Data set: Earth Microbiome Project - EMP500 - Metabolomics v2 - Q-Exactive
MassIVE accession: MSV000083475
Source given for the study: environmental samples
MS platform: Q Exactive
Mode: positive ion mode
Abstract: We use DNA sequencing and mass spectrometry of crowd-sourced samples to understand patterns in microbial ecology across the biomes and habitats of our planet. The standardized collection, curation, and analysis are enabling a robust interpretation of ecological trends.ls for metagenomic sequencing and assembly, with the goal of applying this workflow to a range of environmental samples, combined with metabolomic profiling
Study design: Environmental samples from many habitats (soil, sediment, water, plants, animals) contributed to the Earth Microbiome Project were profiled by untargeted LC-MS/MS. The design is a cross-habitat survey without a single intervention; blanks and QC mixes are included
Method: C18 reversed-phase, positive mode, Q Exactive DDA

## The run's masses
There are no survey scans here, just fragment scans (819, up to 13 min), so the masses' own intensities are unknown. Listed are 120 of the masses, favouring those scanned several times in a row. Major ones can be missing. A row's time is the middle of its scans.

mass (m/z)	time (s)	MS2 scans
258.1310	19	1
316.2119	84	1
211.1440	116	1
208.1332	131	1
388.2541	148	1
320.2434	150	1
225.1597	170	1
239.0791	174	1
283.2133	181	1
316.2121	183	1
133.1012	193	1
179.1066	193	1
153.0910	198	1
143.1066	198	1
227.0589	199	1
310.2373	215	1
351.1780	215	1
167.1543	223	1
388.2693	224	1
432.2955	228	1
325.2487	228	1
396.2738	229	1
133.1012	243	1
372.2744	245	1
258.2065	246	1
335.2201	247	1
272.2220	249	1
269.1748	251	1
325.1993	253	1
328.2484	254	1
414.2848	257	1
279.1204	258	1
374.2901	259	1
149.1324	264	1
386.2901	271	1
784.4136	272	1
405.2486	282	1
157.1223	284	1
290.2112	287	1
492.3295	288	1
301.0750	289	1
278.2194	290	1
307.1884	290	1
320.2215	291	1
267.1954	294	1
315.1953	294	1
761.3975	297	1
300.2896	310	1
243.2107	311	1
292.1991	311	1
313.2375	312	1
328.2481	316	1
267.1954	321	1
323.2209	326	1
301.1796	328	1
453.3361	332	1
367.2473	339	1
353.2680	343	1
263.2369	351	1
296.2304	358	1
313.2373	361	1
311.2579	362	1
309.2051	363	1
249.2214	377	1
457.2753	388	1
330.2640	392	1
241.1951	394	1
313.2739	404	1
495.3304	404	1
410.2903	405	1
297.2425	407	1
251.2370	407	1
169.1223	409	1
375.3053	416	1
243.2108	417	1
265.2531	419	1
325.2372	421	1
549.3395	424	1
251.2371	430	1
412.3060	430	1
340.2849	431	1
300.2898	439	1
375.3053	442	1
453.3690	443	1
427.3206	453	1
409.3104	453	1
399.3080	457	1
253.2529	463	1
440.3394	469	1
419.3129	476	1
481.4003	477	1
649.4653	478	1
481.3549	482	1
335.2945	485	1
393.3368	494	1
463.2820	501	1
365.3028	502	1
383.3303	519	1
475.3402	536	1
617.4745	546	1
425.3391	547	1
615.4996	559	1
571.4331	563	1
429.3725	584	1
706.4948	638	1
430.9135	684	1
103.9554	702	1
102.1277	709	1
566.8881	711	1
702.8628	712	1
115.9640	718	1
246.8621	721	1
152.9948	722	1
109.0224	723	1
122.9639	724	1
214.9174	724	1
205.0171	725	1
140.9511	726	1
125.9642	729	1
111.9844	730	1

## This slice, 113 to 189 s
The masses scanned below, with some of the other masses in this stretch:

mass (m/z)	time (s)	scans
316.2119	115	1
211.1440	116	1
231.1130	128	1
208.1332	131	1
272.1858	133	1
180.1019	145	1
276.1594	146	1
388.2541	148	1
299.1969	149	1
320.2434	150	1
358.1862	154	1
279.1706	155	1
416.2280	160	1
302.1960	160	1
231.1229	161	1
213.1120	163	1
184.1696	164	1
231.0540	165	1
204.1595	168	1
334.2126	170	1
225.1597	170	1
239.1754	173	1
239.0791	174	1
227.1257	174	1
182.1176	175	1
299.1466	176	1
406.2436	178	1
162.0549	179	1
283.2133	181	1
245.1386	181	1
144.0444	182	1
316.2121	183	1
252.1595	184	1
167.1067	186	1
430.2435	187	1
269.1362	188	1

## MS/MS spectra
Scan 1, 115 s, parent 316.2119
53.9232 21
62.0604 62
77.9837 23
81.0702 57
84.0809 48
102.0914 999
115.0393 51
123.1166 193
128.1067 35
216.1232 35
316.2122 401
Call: Ion C16H30NO5+, likely [M+H]+ of C16H29NO5; structure open. (p = 0.90). Likely class: Fatty Acyls.
Candidates for C16H29NO5 [M+H]+, with the chance of each: COC(=O)CCC(=O)OCCN1C(C)(C)CC(O)CC1(C)C (0.11); CC1(C)CC(OC(=O)CCCC(=O)O)CC(C)(C)N1CCO (in silico) (0.03); COC(=O)CCC(=O)OC1CC(C)(C)N(CCO)C(C)(C)C1 (in silico) (0.03); not listed (0.83)
Peak assignments: 62.0604 = C2H8NO+; 81.0702 = C6H9+; 84.0809 = C5H10N+; 102.0914 = C5H12NO+; 115.0393 = C5H7O3+; 123.1166 = C9H15+; 316.2122 = precursor

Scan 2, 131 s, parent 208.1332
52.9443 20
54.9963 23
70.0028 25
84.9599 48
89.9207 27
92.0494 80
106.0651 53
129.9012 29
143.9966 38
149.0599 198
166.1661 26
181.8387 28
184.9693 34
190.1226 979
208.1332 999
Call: The ion is C12H18NO2+. (p = 1.00).
Peak assignments: 92.0494 = C6H6N+; 106.0651 = C7H8N+; 149.0599 = C9H9O2+ (C3H9N lost); 190.1226 = C12H16NO+ (H2O lost); 208.1332 = precursor

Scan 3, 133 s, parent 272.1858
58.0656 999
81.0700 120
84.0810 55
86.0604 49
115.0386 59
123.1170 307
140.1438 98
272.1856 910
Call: The ion is C14H26NO4+. (p = 1.00). Likely class: Fatty Acyls.
Peak assignments: 58.0656 = C3H8N+; 81.0700 = C6H9+; 84.0810 = C5H10N+; 86.0604 = C4H8NO+; 115.0386 = C5H7O3+; 123.1170 = C9H15+; 140.1438 = C9H18N+; 272.1856 = precursor

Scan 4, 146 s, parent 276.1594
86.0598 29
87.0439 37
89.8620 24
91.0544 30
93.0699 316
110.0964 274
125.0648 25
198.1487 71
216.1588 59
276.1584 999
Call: Ion C16H22NO3+, likely [M+H]+ of C16H21NO3; structure open. (p = 0.83).
Peak assignments: 86.0598 = C4H8NO+; 87.0439 = C4H7O2+; 91.0544 = C7H7+; 93.0699 = C7H9+; 110.0964 = C7H12N+; 276.1584 = precursor

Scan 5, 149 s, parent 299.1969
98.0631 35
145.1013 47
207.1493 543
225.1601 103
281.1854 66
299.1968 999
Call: Tentative composition C15H27N2O4+. (p = 0.63).
Peak assignments: 145.1013 = C11H13+; 207.1493 = C12H19N2O+ (C3H8O3 lost); 225.1601 = C12H21N2O2+ (C3H6O2 lost); 281.1854 = C15H25N2O3+ (H2O lost); 299.1968 = precursor

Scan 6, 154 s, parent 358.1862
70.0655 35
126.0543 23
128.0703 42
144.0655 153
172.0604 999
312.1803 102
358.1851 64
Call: Tentative composition C17H28NO7+. (p = 0.79).
Peak assignments: 128.0703 = C6H10NO2+; 144.0655 = C6H10NO3+; 172.0604 = C7H10NO4+; 312.1803 = C16H26NO5+ (CH2O2 lost); 358.1851 = precursor

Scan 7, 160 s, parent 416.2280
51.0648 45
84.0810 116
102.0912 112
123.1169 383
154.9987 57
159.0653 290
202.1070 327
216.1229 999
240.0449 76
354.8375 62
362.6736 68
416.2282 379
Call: Ion C20H34NO8+, likely [M+H]+ of C20H33NO8; structure open. (p = 0.94).
Candidates for C20H33NO8 [M+H]+, with the chance of each: COC(=O)CCC(=O)OCCN1C(C)(C)CC(OC(=O)CCC(=O)O)CC1(C)C (in silico) (0.17); not listed (0.83)
Peak assignments: 84.0810 = C5H10N+; 102.0912 = C5H12NO+; 123.1169 = C9H15+; 159.0653 = C7H11O4+; 202.1070 = C9H16NO4+; 216.1229 = C10H18NO4+; 416.2282 = precursor

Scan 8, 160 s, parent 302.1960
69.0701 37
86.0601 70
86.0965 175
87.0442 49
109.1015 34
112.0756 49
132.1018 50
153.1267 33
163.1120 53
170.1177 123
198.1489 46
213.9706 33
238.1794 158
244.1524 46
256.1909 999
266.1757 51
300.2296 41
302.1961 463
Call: Ion C15H28NO5+, likely [M+H]+ of C15H27NO5; structure open. (p = 0.91).
Peak assignments: 86.0601 = C4H8NO+; 86.0965 = C5H12N+; 87.0442 = C4H7O2+; 112.0756 = C6H10NO+; 132.1018 = C6H14NO2+; 163.1120 = C11H15O+; 170.1177 = C9H16NO2+; 198.1489 = C11H20NO2+; 238.1794 = C14H24NO2+ (CH2O2 + H2O lost); 256.1909 = C14H26NO3+ (CH2O2 lost); 266.1757 = C15H24NO3+ (2 H2O lost); 302.1961 = precursor

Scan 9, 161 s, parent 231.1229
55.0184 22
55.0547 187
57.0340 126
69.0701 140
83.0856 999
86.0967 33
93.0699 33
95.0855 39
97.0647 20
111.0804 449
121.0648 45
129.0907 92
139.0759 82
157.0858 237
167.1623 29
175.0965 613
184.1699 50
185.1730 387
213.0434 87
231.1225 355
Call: The ion is C11H19O5+. (p = 0.99).
Candidates for C11H18O5 [M+H]+, with the chance of each: 8-(oxiran-2-ylmethoxy)-8-oxooctanoic acid, O=C(O)CCCCCCC(=O)OCC1CO1 (0.24); O=C1CCCCCCC(=O)OC(CO)CO1 (in silico) (0.03); not listed (0.73)
Peak assignments: 55.0547 = C4H7+; 57.0340 = C3H5O+; 69.0701 = C5H9+; 83.0856 = C6H11+; 111.0804 = C7H11O+; 121.0648 = C8H9O+; 129.0907 = C7H13O2+; 139.0759 = C8H11O2+ (C3H8O3 lost); 157.0858 = C8H13O3+ (C3H6O2 lost); 175.0965 = C8H15O4+ (C3H4O lost); 231.1225 = precursor

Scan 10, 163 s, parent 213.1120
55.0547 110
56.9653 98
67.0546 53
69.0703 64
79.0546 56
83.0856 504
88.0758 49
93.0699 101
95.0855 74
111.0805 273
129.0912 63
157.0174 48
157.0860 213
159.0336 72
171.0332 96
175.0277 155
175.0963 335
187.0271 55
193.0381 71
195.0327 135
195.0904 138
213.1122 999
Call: The ion is C11H17O4+. (p = 0.98).
Candidates for C11H16O4 [M+H]+, with the chance of each: 8-oxo-8-prop-2-ynoxyoctanoic acid, C#CCOC(=O)CCCCCCC(=O)O (0.44); not listed (0.56)
Peak assignments: 55.0547 = C4H7+; 67.0546 = C5H7+; 69.0703 = C5H9+; 79.0546 = C6H7+; 83.0856 = C6H11+; 93.0699 = C7H9+; 95.0855 = C7H11+; 111.0805 = C7H11O+; 129.0912 = C7H13O2+ (C4H4O2 lost); 157.0860 = C8H13O3+ (C3H4O lost); 175.0963 = C8H15O4+ (C3H2 lost); 213.1122 = precursor

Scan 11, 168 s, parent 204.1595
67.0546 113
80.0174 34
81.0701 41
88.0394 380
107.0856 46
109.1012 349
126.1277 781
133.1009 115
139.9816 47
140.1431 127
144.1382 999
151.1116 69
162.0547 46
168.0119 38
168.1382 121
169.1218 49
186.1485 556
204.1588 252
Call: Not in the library, but it fragments like 2-amino-3-hydroxynonanoic acid (CCCCCCC(O)C(N)C(=O)O) offset by +14.0157 = +CH2. (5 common, 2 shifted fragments) Likely C10H21NO3, observed as [M+H]+. Suggests one more CH2 (methylated form or homolog). The formula is firmer than the structure.
Peak assignments: 67.0546 = C5H7+; 81.0701 = C6H9+; 88.0394 = C3H6NO2+; 107.0856 = C8H11+; 109.1012 = C8H13+; 126.1277 = C8H16N+ (C2H6O3 lost); 140.1431 = C9H18N+ (CH2O2 + H2O lost); 144.1382 = C8H18NO+ (C2H4O2 lost); 151.1116 = C10H15O+ (2 H2O + NH3 lost); 168.1382 = C10H18NO+ (2 H2O lost); 169.1218 = C10H17O2+ (H2O + NH3 lost); 186.1485 = C10H20NO2+ (H2O lost); 204.1588 = precursor

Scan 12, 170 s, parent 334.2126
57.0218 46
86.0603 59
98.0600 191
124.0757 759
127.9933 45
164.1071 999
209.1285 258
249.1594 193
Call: Ion C18H28N3O3+, likely [M+H]+ of C18H27N3O3; structure open. (p = 0.92).
Candidates for C18H27N3O3 [M+H]+, with the chance of each: O=C1CCCN1C=CCC(CCN1CCCC1=O)N1CCCC1=O (in silico) (0.07); O=C1CCCN1C1CC(N2CCCC2=O)CC(N2CCCC2=O)C1 (in silico) (0.03); not listed (0.90)
Peak assignments: 86.0603 = C4H8NO+; 98.0600 = C5H8NO+; 124.0757 = C7H10NO+; 164.1071 = C10H14NO+; 209.1285 = C11H17N2O2+; 249.1594 = C14H21N2O2+ (C4H7NO lost)

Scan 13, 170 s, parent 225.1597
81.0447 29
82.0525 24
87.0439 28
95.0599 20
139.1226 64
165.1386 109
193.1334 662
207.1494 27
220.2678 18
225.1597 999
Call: The ion is C12H21N2O2+. (p = 0.99).
Peak assignments: 81.0447 = C4H5N2+; 87.0439 = C4H7O2+; 139.1226 = C8H15N2+ (C4H6O2 lost); 165.1386 = C10H17N2+ (C2H4O2 lost); 193.1334 = C11H17N2O+ (CH4O lost); 207.1494 = C12H19N2O+ (H2O lost); 225.1597 = precursor

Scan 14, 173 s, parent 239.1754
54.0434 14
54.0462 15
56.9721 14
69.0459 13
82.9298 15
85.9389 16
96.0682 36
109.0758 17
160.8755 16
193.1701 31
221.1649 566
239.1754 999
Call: Ion C13H23N2O2+, likely [M+H]+ of C13H22N2O2; structure open. (p = 0.87).
Peak assignments: 193.1701 = C12H21N2+ (CH2O2 lost); 221.1649 = C13H21N2O+ (H2O lost); 239.1754 = precursor

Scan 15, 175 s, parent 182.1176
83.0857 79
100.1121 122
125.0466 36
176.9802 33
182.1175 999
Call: Ion C10H16NO2+, likely [M+H]+ of C10H15NO2; structure open. (p = 0.90).
Peak assignments: 83.0857 = C6H11+ (C4H5NO2 lost); 100.1121 = C6H14N+ (C4H2O2 lost); 125.0466 = C6H7NO2+•; 182.1175 = precursor

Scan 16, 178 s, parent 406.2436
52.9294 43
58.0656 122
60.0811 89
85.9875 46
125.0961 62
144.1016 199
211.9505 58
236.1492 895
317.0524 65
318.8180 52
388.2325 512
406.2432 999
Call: Ion C19H36NO8+, likely [M+H]+ of C19H35NO8; structure open. (p = 0.95). Likely class: Fatty Acyls.
Peak assignments: 58.0656 = C3H8N+; 60.0811 = C3H10N+; 85.9875 = C2NO3+; 125.0961 = C8H13O+; 144.1016 = C7H14NO2+; 236.1492 = C10H22NO5+; 388.2325 = C19H34NO7+ (H2O lost); 406.2432 = precursor

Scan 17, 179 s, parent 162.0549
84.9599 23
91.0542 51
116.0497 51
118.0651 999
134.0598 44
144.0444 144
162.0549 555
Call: Neutral formula C9H7NO2 ([M+H]+); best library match Indole-3-carboxylic acid, SMILES O=C(O)c1c[nH]c2ccccc12. Class: Organoheterocyclic compounds / Indoles and derivatives.
Peak assignments: 91.0542 = C7H7+ (C2HNO2 lost); 116.0497 = C8H6N+ (CH2O2 lost); 118.0651 = C8H8N+ (CO2 lost); 134.0598 = C8H8NO+ (CO lost); 144.0444 = C9H6NO+ (H2O lost); 162.0549 = precursor

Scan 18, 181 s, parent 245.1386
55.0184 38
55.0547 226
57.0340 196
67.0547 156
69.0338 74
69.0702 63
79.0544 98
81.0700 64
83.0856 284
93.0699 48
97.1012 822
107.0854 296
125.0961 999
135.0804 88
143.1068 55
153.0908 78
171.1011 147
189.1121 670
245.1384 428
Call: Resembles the [M+H]+ spectrum of Diethyl 2-methyl-3-oxosuccinate (CCOC(=O)C(=O)C(C)C(=O)OCC, m/z 203.0914); the precursor differs by +C3H6. (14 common, 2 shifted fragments) Ion C12H21O5+, neutral C12H20O5. The formula is firmer than the structure.
Peak assignments: 55.0547 = C4H7+; 57.0340 = C3H5O+; 67.0547 = C5H7+; 69.0338 = C4H5O+; 69.0702 = C5H9+; 79.0544 = C6H7+; 81.0700 = C6H9+; 83.0856 = C6H11+; 93.0699 = C7H9+; 97.1012 = C7H13+; 107.0854 = C8H11+; 125.0961 = C8H13O+; 135.0804 = C9H11O+; 153.0908 = C9H13O2+ (C3H8O3 lost); 171.1011 = C9H15O3+ (C3H6O2 lost); 189.1121 = C9H17O4+ (C3H4O lost); 245.1384 = precursor

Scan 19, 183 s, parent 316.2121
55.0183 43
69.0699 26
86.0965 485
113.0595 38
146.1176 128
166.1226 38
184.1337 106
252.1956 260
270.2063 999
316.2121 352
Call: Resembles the [M+H]+ spectrum of 2-(3-carboxypropanoylamino)-3-methylpentanoic acid (CCC(C)C(N=C(O)CCC(=O)O)C(=O)O, m/z 232.1179); the precursor differs by +C6H12. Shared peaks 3, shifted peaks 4. That gives C16H29NO5 ([M+H]+). Treat the relationship as a lead only.
Peak assignments: 55.0183 = C3H3O+; 69.0699 = C5H9+; 86.0965 = C5H12N+; 184.1337 = C10H18NO2+; 252.1956 = C15H26NO2+ (CH2O2 + H2O lost); 270.2063 = C15H28NO3+ (CH2O2 lost); 316.2121 = precursor

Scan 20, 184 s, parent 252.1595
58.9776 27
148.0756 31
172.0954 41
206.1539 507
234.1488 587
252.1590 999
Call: Ion C14H22NO3+, likely [M+H]+ of C14H21NO3; structure open. (p = 0.78).
Candidates for C14H21NO3 [M+H]+, with the chance of each: CCCCN1CCC2C=CCC(C(=O)O)C2C1=O (0.11); CCN1C(=O)C2C3CC4C(OC1(C(C)C)C42)C3O (0.04); 8-(5-hydroxy-6-methyl-2-pyridinyl)octanoic acid, Cc1nc(CCCCCCCC(=O)O)ccc1O (0.03); not listed (0.82)
Peak assignments: 148.0756 = C9H10NO+; 206.1539 = C13H20NO+ (CH2O2 lost); 234.1488 = C14H20NO2+ (H2O lost); 252.1590 = precursor

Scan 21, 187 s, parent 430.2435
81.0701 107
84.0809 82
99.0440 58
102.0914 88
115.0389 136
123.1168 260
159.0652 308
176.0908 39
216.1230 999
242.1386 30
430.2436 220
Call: The ion is C21H36NO8+. (p = 0.99). Likely class: Carboxylic acids and derivatives.
Peak assignments: 81.0701 = C6H9+; 84.0809 = C5H10N+; 99.0440 = C5H7O2+; 102.0914 = C5H12NO+; 115.0389 = C5H7O3+; 123.1168 = C9H15+; 159.0652 = C7H11O4+; 216.1230 = C10H18NO4+; 430.2436 = precursor

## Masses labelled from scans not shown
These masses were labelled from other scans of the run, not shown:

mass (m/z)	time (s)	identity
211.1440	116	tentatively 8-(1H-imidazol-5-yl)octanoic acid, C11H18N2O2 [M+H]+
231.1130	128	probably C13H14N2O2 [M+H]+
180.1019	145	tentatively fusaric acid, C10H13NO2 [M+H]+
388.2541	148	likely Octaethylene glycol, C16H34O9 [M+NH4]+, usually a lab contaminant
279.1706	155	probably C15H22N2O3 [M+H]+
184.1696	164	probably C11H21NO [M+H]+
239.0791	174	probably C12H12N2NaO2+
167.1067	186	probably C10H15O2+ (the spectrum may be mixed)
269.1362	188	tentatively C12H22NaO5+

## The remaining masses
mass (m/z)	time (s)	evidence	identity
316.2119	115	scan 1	probably C16H29NO5 [M+H]+
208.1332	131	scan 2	C12H18NO2+
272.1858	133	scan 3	C14H26NO4+
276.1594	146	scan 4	probably C16H21NO3 [M+H]+
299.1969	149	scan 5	tentatively C15H27N2O4+
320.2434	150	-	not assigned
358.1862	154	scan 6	tentatively C17H28NO7+
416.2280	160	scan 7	probably C20H33NO8 [M+H]+
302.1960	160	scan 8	probably C15H27NO5 [M+H]+
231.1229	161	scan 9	C11H19O5+
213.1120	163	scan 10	C11H17O4+
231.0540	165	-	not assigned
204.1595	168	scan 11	probably C10H21NO3 [M+H]+
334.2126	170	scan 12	probably C18H27N3O3 [M+H]+
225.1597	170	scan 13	C12H21N2O2+
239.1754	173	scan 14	probably C13H22N2O2 [M+H]+
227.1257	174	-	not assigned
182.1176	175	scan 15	probably C10H15NO2 [M+H]+
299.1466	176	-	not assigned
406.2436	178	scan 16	probably C19H35NO8 [M+H]+
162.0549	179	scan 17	putatively Indole-3-carboxylic acid, C9H7NO2 [M+H]+
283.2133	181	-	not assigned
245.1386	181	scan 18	probably C12H20O5 [M+H]+
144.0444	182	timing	probably [M+H-H2O]+ of the molecule that gives 162.0549 (putatively Indole-3-carboxylic acid)
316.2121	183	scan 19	probably C16H29NO5 [M+H]+
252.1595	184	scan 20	probably C14H21NO3 [M+H]+
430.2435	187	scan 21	C21H36NO8+

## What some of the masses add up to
- At 179 s, 2 masses probably come from one molecule, putatively Indole-3-carboxylic acid (C9H7NO2): 162.0549 [M+H]+ and 144.0444 [M+H-H2O]+.